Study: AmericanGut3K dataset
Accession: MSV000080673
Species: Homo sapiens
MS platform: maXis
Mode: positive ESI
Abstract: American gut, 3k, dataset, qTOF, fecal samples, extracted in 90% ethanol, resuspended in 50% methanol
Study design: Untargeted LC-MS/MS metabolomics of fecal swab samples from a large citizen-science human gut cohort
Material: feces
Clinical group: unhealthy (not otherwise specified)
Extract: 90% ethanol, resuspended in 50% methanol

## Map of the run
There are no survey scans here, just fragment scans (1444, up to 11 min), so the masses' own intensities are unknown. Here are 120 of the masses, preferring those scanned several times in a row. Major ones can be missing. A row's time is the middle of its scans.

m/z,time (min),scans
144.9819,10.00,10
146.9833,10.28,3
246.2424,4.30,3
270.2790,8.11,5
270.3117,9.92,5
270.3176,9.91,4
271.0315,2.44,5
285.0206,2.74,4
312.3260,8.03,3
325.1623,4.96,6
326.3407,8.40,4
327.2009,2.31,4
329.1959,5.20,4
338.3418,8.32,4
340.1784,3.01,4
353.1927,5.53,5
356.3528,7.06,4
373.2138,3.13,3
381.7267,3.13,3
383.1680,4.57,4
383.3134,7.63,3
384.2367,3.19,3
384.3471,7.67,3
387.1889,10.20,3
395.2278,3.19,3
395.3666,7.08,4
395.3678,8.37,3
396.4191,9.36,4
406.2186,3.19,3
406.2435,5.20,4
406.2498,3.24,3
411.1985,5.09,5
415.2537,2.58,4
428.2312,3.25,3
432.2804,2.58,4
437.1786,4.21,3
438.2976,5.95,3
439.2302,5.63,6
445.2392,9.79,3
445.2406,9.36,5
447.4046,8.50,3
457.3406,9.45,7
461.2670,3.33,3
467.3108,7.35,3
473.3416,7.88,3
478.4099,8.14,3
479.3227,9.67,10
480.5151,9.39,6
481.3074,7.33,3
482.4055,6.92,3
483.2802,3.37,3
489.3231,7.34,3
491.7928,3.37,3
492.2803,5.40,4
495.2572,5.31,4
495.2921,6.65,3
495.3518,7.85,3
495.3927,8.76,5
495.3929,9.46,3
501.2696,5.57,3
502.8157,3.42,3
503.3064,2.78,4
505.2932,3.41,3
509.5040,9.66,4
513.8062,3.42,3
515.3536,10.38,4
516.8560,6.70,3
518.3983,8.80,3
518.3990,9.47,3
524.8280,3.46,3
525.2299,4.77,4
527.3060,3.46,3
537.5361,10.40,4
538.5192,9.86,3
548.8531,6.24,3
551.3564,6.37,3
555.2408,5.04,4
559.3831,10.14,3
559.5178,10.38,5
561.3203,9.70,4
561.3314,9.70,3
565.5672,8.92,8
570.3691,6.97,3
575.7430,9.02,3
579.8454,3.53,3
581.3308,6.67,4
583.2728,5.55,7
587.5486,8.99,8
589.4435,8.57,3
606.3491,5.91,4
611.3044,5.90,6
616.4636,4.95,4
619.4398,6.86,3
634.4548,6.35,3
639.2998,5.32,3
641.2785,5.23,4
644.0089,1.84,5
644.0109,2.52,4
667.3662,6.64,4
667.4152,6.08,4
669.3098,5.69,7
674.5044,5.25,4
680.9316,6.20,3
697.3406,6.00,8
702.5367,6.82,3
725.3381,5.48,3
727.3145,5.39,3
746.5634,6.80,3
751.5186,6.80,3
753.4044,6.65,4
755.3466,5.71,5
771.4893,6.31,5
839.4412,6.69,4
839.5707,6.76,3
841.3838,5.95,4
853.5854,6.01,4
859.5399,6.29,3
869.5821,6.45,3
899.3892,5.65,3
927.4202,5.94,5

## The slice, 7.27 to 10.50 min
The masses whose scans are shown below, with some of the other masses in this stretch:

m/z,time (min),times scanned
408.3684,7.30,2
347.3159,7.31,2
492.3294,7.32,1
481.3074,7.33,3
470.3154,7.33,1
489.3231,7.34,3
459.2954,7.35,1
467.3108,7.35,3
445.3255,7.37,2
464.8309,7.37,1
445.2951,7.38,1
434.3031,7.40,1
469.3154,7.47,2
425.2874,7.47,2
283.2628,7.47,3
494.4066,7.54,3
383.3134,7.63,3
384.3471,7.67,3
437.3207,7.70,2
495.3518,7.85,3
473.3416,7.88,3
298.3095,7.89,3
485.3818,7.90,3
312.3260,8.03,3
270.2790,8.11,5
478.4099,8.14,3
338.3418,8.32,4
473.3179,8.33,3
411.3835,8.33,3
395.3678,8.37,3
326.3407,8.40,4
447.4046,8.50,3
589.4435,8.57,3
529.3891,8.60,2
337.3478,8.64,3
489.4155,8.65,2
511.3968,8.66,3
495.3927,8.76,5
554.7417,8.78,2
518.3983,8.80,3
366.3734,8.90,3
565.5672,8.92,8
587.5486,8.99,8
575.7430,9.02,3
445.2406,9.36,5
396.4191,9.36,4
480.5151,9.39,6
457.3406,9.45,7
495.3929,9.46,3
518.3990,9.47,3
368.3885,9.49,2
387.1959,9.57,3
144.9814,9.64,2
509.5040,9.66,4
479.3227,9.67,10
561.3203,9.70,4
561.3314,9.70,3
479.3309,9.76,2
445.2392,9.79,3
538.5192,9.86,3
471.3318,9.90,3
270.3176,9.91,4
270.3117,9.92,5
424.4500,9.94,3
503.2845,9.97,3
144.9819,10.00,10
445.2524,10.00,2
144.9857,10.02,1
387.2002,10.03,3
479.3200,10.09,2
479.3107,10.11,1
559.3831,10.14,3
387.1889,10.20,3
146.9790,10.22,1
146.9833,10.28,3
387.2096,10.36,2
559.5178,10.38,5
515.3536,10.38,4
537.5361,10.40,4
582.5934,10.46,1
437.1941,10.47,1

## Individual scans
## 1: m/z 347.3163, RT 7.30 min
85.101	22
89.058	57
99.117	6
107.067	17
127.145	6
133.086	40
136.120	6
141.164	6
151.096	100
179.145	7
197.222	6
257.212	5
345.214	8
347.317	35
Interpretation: Tentatively 2-[2-(2-tetradecoxyethoxy)ethoxy]ethanol, CCCCCCCCCCCCCCOCCOCCOCCO or a related isomer (C20H42O4, [M+H]+). A better scan would help confirm this.
Peaks: 347.317: C20H43O4+ precursor | 151.096: C6H15O4+ | 141.164: C10H21+ | 99.117: C7H15+ | 85.101: C6H13+

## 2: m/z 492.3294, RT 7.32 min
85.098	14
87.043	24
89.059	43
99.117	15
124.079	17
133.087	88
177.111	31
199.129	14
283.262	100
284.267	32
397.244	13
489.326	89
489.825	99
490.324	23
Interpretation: Best ion formula, uncertain: C28H46NO6+. A better scan would help confirm this.
Peaks: 397.244: C21H35NO6+• | 283.262: C18H35O2+ | 99.117: C7H15+ | 87.043: C4H7O2+

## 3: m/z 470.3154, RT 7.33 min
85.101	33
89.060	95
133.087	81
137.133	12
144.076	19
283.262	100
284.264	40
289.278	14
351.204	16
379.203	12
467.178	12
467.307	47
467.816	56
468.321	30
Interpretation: Fragments with one fitting formula: 144.076 C5H10N3O2+, 137.133 C10H17+, 89.060 C4H9O2+, 85.101 C6H13+. Often a marker: 89.060 (polyethylene glycol unit); isomers are possible. No confident formula. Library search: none.

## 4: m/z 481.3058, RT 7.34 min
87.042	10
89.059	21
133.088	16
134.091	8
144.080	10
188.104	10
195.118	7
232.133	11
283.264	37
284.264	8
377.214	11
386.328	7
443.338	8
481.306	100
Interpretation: Fragments with one fitting formula: 144.080 C10H10N+, 89.059 C4H9O2+. Often a marker: 89.059 (polyethylene glycol unit); isomers are possible. No confident formula. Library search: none.

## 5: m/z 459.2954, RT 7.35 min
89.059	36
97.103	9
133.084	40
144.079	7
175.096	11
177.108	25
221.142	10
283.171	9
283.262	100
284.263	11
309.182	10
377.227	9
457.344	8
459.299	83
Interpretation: Mass differences fit C6H8O6 to 283.262. Fragments with one fitting formula: 89.059 C4H9O2+. Often a marker: 89.059 (polyethylene glycol unit); isomers are possible. No confident formula. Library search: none.

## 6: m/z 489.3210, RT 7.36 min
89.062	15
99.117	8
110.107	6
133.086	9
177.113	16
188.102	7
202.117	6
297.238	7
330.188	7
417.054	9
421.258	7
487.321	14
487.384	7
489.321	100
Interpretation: Mass differences fit C5H8 to 421.258. Fragments with one fitting formula: 133.086 C6H13O3+, 99.117 C7H15+. Often a marker: 133.086 (polyethylene glycol unit); isomers are possible. No confident formula. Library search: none.

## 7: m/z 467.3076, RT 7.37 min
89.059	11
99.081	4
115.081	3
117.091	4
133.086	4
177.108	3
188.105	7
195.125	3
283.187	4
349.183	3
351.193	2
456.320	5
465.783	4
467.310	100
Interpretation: Fragments with one fitting formula: 133.086 C6H13O3+, 117.091 C6H13O2+, 99.081 C6H11O+, 89.059 C4H9O2+. Often a marker: 133.086 (polyethylene glycol unit), 89.059 (polyethylene glycol unit); isomers are possible. No confident formula. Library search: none.

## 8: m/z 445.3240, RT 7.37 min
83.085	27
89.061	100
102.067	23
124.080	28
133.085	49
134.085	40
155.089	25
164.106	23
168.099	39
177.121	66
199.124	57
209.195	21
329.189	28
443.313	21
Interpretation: Fragments with one fitting formula: 83.085 C6H11+. No confident formula. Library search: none.

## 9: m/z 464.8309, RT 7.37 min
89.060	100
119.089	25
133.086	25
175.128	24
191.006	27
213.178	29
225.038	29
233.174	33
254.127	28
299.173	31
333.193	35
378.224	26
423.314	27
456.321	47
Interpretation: Fragments with one fitting formula: 133.086 C6H13O3+, 89.060 C4H9O2+. Often a marker: 133.086 (polyethylene glycol unit), 89.060 (polyethylene glycol unit); isomers are possible. No confident formula. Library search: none.

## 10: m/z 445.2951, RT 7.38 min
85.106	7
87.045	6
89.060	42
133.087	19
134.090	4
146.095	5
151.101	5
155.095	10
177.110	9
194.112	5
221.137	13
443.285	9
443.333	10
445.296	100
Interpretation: Best ion formula, uncertain: C27H41O5+.

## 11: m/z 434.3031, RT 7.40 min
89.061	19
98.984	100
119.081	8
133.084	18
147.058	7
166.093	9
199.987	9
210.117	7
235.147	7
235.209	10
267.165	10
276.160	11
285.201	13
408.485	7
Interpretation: Best ion formula, uncertain: C22H45NO5P+.
Peaks: 235.147: C18H19+ | 98.984: H4O4P+

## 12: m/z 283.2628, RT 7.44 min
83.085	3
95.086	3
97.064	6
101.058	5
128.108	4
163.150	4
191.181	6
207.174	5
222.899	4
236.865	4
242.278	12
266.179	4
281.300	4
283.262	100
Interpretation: Best ion formula, uncertain: C18H35O2+.

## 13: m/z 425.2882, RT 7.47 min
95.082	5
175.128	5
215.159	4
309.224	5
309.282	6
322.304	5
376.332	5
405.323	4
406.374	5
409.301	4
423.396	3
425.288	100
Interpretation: Best ion formula, uncertain: C22H42NaO6+. A better scan would help confirm this.

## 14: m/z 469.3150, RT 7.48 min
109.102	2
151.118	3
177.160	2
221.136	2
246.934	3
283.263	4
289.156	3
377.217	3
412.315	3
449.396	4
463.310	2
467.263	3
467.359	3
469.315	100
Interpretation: Best ion formula, uncertain: C26H45O7+. A better scan would help confirm this.

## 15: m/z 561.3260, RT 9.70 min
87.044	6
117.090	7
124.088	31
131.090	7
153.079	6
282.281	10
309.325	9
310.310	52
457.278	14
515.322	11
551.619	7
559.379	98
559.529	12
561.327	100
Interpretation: Mass differences fit CH2O2 to 515.322. Fragments with one fitting formula: 87.044 C4H7O2+. No confident formula. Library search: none.

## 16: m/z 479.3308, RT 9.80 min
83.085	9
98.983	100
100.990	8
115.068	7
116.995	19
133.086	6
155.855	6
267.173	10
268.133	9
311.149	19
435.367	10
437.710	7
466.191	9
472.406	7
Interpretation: Fragments with one fitting formula: 133.086 C6H13O3+, 83.085 C6H11+. No confident formula. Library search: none.

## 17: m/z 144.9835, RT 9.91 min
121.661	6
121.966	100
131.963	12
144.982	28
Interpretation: Best ion formula, uncertain: C5H2N2NaS+. A better scan would help confirm this. Some main peaks are unassigned, so the spectrum may be mixed.

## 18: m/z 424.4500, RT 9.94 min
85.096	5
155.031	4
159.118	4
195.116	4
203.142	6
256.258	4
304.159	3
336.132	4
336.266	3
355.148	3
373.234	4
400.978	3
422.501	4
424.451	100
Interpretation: Best ion formula, uncertain: C28H58NO+. A better scan would help confirm this.

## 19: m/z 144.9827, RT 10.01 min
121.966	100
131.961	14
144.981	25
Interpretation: Likely inorganic or metal-containing ion.

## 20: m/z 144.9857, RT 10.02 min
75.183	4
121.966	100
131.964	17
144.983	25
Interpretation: Best ion formula, uncertain: C5H2N2NaS+. Some main peaks are unassigned, so the spectrum may be mixed.

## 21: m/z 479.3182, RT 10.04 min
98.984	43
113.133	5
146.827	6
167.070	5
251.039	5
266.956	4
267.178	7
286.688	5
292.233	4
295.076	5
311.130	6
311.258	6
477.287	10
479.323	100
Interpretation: Fragments with one fitting formula: 113.133 C8H17+. No confident formula. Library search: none.

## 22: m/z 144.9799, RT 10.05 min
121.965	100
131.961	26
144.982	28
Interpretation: Likely inorganic or metal-containing ion.

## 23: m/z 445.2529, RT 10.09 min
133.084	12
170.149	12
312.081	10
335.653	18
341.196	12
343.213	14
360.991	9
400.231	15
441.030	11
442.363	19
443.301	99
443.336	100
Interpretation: Best ion formula, uncertain: C24H38NaO6+. A better scan would help confirm this.

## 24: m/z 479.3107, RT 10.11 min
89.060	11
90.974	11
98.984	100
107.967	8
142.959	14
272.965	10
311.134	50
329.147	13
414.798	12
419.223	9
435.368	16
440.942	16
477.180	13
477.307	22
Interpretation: Best ion formula, uncertain: C24H48O7P+. A better scan would help confirm this.

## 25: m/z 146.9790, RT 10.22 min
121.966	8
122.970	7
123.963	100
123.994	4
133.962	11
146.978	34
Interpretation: Likely inorganic or metal-containing ion.

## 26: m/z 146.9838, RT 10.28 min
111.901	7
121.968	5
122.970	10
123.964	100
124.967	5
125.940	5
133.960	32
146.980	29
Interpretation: Likely inorganic or metal-containing ion.

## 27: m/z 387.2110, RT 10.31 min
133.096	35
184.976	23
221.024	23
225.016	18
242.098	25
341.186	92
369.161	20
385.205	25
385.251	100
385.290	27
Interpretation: Best ion formula, uncertain: C22H31N2O2S+. A better scan would help confirm this.

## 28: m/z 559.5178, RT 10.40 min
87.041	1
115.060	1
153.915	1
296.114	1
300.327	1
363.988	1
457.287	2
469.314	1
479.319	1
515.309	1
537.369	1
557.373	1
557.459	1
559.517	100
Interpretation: Best ion formula, uncertain: C34H68N2NaO2+. This ion alone may not settle the call.

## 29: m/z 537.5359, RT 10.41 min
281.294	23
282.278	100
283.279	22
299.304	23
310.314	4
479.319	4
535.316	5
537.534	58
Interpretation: Likely formula C34H68N2O2 ([M+H]+, ion C34H69N2O2+). A better scan would help confirm this.
Chance of each structure for C34H68N2O2 [M+H]+: N-[2-(hexadecanoylamino)ethyl]hexadecanamide, CCCCCCCCCCCCCCCC(=O)NCCNC(=O)CCCCCCCCCCCCCCC (45%) | something else (55%)
Peaks: 537.534: C34H69N2O2+ precursor | 299.304: C18H39N2O+ | 282.278: C18H36NO+ | 281.294: C18H37N2+

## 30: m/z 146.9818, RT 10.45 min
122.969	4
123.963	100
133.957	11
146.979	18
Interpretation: Likely inorganic or metal-containing ion.

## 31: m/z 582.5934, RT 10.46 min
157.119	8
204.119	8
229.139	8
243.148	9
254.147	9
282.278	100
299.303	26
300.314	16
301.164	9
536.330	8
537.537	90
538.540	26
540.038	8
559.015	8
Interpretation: Tentatively N-[2-(hexadecanoylamino)ethyl]octadecanamide, CCCCCCCCCCCCCCCCCC(=O)NCCNC(=O)CCCCCCCCCCCCCCC or a related isomer (C36H72N2O2, [M+NH4]+).
Peaks: 537.537: C34H69N2O2+ loss of C2H7N | 299.303: C18H39N2O+ | 282.278: C18H36NO+

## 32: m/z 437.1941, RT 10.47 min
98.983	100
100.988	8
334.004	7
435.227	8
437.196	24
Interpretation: Best ion formula, uncertain: C24H30NaO6+.
Chance of each structure for C24H30O6 [M+Na]+: Eplerenone, COC(=O)C1CC2=CC(=O)CCC2(C)C23OC2CC2(C)C(CCC24CCC(=O)O4)C13 (15%) | something else (85%)

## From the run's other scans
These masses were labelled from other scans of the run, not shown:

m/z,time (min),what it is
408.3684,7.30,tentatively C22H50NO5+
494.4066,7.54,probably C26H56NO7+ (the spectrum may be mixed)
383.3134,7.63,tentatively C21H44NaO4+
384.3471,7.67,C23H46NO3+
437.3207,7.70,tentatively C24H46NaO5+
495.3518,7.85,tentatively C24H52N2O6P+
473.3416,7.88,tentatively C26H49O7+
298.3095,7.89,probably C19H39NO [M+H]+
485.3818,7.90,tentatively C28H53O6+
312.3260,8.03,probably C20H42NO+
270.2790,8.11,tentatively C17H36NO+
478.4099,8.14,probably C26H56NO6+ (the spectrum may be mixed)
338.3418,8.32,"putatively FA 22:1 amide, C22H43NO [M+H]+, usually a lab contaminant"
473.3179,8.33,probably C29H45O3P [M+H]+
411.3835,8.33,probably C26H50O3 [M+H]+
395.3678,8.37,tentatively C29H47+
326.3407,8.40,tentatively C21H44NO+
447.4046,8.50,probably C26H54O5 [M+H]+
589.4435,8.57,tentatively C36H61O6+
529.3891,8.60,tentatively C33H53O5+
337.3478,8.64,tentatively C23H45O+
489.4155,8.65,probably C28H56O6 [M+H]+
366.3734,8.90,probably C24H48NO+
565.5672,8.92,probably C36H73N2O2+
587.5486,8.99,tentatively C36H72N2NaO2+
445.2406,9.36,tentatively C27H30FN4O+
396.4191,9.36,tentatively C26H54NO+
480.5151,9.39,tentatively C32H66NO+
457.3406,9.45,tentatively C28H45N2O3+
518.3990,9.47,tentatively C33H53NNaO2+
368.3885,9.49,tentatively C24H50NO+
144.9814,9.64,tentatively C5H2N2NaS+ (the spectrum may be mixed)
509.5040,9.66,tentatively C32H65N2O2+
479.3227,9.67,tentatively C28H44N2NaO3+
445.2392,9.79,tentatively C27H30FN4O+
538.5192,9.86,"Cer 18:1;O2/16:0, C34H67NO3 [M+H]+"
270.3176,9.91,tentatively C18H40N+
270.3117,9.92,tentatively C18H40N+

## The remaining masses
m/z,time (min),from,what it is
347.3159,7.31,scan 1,"tentatively 2-[2-(2-tetradecoxyethoxy)ethoxy]ethanol or an isomer, C20H42O4 [M+H]+, usually a lab contaminant"
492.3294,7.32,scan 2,tentatively C28H46NO6+
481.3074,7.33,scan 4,not assigned
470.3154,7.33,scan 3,not assigned
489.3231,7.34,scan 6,not assigned
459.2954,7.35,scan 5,not assigned
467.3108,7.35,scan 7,not assigned
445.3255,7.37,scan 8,not assigned
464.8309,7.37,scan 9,not assigned
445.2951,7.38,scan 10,tentatively C27H41O5+
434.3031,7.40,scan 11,tentatively C22H45NO5P+
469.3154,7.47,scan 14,tentatively C26H45O7+
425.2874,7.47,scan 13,tentatively C22H42NaO6+
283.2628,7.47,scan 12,tentatively C18H35O2+
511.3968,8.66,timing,probably [M+Na]+ of the molecule that gives 489.4155 (C28H56O6)
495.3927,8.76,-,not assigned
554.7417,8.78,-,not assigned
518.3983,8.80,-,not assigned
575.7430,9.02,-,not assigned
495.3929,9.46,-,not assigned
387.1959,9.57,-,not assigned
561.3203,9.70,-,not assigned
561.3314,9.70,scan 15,not assigned
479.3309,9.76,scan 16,not assigned
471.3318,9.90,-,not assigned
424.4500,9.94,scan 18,tentatively C28H58NO+
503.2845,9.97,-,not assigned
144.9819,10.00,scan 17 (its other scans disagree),tentatively C5H2N2NaS+ (the spectrum may be mixed)
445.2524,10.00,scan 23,tentatively C24H38NaO6+
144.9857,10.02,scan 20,tentatively C5H2N2NaS+ (the spectrum may be mixed)
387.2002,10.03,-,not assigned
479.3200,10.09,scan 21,not assigned
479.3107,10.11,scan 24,tentatively C24H48O7P+
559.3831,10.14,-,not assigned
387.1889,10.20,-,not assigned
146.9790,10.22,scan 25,probably an inorganic or metal-containing ion
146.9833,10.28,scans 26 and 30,probably an inorganic or metal-containing ion
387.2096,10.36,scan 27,tentatively C22H31N2O2S+
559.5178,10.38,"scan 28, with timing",probably [M+Na]+ of the molecule that gives 537.5361 (C34H68N2O2)
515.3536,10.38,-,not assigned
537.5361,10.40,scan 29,probably C34H68N2O2 [M+H]+
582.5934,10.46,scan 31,"tentatively N-[2-(hexadecanoylamino)ethyl]octadecanamide or an isomer, C36H72N2O2 [M+NH4]+, usually a lab contaminant"
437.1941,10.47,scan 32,tentatively C24H30NaO6+

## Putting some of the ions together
- At 8.65 min, 2 masses probably come from one molecule, C28H56O6: 489.4155 [M+H]+ and 511.3968 [M+Na]+.
- At 10.40 min, 2 masses probably come from one molecule, C34H68N2O2: 537.5361 [M+H]+ and 559.5178 [M+Na]+.